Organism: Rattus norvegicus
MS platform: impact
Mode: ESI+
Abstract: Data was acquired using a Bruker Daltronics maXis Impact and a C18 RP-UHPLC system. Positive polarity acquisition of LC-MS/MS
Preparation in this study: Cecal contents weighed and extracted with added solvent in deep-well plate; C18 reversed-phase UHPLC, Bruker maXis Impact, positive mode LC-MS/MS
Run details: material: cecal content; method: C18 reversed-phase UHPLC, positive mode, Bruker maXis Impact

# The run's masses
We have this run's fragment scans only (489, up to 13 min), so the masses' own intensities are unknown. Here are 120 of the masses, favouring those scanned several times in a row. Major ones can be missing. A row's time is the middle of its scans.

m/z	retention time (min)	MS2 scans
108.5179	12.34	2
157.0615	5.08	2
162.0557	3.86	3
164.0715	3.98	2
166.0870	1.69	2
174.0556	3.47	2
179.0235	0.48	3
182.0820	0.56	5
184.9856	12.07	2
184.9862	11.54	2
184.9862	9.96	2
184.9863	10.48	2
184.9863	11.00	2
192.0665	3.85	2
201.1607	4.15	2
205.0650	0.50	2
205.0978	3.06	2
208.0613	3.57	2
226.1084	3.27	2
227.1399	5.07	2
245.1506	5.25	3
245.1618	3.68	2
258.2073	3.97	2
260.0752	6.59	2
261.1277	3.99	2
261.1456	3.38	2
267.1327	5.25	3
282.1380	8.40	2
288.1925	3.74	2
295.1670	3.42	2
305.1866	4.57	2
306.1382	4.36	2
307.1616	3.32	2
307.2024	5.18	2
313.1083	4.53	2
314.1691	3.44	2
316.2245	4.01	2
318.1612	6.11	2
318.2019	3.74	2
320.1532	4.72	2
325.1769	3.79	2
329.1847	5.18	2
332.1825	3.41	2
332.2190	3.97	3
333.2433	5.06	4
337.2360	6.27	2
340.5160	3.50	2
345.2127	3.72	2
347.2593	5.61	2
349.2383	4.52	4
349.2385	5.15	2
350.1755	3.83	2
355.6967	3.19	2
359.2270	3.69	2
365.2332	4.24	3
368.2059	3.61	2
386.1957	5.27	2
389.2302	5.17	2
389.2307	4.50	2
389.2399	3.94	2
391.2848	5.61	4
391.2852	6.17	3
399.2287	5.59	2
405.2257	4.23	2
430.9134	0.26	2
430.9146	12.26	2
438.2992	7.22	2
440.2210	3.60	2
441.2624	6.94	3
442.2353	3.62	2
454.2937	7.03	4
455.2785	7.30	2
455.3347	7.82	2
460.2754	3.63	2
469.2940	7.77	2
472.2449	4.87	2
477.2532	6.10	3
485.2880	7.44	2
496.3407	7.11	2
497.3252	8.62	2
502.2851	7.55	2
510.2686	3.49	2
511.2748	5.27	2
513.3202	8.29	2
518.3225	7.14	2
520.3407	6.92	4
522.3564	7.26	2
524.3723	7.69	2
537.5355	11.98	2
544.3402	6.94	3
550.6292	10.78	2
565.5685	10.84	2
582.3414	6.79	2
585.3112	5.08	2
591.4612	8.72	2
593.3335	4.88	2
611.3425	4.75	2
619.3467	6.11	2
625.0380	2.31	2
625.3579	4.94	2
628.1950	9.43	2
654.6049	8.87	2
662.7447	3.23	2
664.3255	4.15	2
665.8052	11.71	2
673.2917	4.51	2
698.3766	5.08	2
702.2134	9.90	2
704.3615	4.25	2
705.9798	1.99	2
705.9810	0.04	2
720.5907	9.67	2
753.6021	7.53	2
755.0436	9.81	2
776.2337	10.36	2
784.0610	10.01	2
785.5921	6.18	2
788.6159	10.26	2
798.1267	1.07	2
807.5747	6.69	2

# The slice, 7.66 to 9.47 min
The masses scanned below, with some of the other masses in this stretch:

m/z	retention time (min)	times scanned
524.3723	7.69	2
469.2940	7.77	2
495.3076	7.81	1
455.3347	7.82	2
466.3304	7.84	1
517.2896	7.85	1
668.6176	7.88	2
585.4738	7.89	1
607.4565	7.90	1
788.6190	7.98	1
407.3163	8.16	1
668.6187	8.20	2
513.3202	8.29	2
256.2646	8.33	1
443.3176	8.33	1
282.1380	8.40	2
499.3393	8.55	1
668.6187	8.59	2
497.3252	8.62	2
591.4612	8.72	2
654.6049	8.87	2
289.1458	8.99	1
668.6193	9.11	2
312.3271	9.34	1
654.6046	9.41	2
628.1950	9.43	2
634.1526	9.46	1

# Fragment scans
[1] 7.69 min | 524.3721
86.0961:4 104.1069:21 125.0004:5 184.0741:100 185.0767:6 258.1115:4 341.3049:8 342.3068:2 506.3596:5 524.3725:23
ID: Fragments are those of a lysophosphatidylcholine. Mass fits LPC 18:0, C26H54NO7P, as [M+H]+.
Fragment ions:
  104.1069: C5H14NO+
  125.0004: C2H6O4P+
  184.0741: C5H15NO4P+
  341.3049: C21H41O3+
  506.3596: C26H53NO6P+ (loss of H2O)
  524.3725: C26H55NO7P+ (precursor)

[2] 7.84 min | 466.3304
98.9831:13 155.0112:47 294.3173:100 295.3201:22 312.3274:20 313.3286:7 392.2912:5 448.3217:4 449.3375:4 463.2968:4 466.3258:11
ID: Likely formula C23H48NO6P ([M+H]+, ion C23H49NO6P+). Confidence 0.98. Likely class: Glycerophospholipids.
Fragment ions:
  155.0112: C3H8O5P+
  294.3173: C20H40N+
  312.3274: C20H42NO+
  448.3217: C23H47NO5P+ (loss of H2O)
  466.3258: C23H49NO6P+ (precursor)
Structure candidates for C23H48NO6P [M+H]+, most likely first:
  CCCCCCCCC=CCCCCCCCCNCCOP(=O)(O)OCC(O)CO (in silico), p=0.09
  something else, p=0.91

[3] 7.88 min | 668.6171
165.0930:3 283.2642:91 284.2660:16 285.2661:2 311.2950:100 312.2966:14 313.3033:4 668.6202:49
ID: Best ion formula, uncertain: C41H82NO5+.
Fragment ions:
  283.2642: C18H35O2+
  311.2950: C20H39O2+
  668.6202: C41H82NO5+ (precursor)

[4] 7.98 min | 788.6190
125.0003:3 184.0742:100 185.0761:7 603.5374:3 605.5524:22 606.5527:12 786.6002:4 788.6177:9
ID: phosphatidylcholine; PC 36:1; C44H86NO8P; [M+H]+. Sum composition; the individual chains are not resolved.
Fragment ions:
  184.0742: C5H15NO4P+
  605.5524: C39H73O4+
  788.6177: C44H87NO8P+ (precursor)

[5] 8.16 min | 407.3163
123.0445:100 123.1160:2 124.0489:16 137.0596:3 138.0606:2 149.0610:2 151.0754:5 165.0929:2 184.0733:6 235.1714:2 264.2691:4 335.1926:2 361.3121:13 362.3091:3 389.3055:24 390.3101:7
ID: Likely formula C25H42O4 ([M+H]+, ion C25H43O4+). Confidence 0.94.
Fragment ions:
  123.0445: C7H7O2+
  151.0754: C9H11O2+
  361.3121: C24H41O2+ (loss of CH2O2)
  389.3055: C25H41O3+ (loss of H2O)

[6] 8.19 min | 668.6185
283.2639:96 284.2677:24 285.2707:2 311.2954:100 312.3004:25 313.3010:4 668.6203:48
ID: Best ion formula, uncertain: C41H82NO5+.
Fragment ions:
  283.2639: C18H35O2+
  311.2954: C20H39O2+
  668.6203: C41H82NO5+ (precursor)

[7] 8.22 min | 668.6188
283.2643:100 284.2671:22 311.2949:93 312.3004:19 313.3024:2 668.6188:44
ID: Best ion formula, uncertain: C41H82NO5+.
Fragment ions:
  283.2643: C18H35O2+
  311.2949: C20H39O2+
  668.6188: C41H82NO5+ (precursor)

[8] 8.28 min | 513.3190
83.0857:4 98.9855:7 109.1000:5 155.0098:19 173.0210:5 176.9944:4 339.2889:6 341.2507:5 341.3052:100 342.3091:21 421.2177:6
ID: Likely the lipid LPG 18:0 (C24H49O9P, [M+H]+). Confidence 0.73.
Fragment ions:
  83.0857: C6H11+
  155.0098: C3H8O5P+
  173.0210: C3H10O6P+
  339.2889: C21H39O3+
  341.3052: C21H41O3+

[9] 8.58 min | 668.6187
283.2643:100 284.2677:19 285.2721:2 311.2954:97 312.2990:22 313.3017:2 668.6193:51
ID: Best ion formula, uncertain: C41H82NO5+.
Fragment ions:
  283.2643: C18H35O2+
  311.2954: C20H39O2+
  668.6193: C41H82NO5+ (precursor)

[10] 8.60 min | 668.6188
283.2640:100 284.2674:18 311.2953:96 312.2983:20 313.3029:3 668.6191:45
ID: Best ion formula, uncertain: C41H82NO5+.
Fragment ions:
  283.2640: C18H35O2+
  311.2953: C20H39O2+
  668.6191: C41H82NO5+ (precursor)

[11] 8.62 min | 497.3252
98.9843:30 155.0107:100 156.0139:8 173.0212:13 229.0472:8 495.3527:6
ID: [M+H]+ of LPG O-18:1, C24H49O8P. Confidence 0.92.
Fragment ions:
  98.9843: H4O4P+
  155.0107: C3H8O5P+
  173.0212: C3H10O6P+
  229.0472: C6H14O7P+

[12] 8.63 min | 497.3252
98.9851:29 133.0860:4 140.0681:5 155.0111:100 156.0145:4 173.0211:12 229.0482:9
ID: [M+H]+ of LPG O-18:1, C24H49O8P. Confidence 0.92.
Fragment ions:
  98.9851: H4O4P+
  133.0860: C6H13O3+
  155.0111: C3H8O5P+
  173.0211: C3H10O6P+
  229.0482: C6H14O7P+

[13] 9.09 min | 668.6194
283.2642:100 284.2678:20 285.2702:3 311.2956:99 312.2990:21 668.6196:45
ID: Best ion formula, uncertain: C41H82NO5+.
Fragment ions:
  283.2642: C18H35O2+
  311.2956: C20H39O2+
  668.6196: C41H82NO5+ (precursor)

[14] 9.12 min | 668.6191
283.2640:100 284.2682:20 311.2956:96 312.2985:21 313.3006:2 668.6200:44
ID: Best ion formula, uncertain: C41H82NO5+.
Fragment ions:
  283.2640: C18H35O2+
  311.2956: C20H39O2+
  668.6200: C41H82NO5+ (precursor)

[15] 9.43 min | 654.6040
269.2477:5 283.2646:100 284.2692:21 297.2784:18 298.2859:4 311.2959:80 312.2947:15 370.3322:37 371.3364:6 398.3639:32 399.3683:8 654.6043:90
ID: Best ion formula, uncertain: C40H80NO5+. Confidence 0.74. Likely class: Fatty Acyls.
Fragment ions:
  269.2477: C17H33O2+
  283.2646: C18H35O2+
  297.2784: C19H37O2+
  311.2959: C20H39O2+
  370.3322: C22H44NO3+
  398.3639: C24H48NO3+
  654.6043: C40H80NO5+ (precursor)

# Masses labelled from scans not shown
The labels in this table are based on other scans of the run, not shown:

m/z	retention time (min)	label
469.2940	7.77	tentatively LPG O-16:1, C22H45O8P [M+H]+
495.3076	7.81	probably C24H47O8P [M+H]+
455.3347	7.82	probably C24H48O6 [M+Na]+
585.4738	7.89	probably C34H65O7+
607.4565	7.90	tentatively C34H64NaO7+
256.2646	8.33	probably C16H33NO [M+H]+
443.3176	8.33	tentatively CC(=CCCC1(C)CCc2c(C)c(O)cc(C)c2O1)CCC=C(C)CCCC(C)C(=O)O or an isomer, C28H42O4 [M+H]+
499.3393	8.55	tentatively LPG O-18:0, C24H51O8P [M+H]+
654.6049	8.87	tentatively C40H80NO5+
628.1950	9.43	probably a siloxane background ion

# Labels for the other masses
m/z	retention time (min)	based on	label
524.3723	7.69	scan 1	LPC 18:0, C26H54NO7P [M+H]+
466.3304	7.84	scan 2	probably C23H48NO6P [M+H]+
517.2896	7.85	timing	probably [M+Na]+ of the molecule that gives 495.3076 (C24H47O8P)
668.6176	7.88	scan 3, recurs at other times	tentatively C41H82NO5+ (perhaps background, or a peak's tail)
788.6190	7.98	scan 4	PC 36:1, C44H86NO8P [M+H]+
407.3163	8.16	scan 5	probably C25H42O4 [M+H]+
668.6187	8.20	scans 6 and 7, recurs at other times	tentatively C41H82NO5+ (perhaps background, or a peak's tail)
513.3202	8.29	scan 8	likely LPG 18:0, C24H49O9P [M+H]+
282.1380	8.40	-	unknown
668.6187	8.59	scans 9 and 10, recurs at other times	tentatively C41H82NO5+ (perhaps background, or a peak's tail)
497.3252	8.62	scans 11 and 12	LPG O-18:1, C24H49O8P [M+H]+
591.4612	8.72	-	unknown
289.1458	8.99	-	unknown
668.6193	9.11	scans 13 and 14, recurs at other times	tentatively C41H82NO5+ (perhaps background, or a peak's tail)
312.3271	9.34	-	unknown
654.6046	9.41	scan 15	tentatively C40H80NO5+
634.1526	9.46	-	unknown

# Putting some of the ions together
- At 7.81 min, 2 masses probably come from one molecule, C24H47O8P: 495.3076 [M+H]+ and 517.2896 [M+Na]+.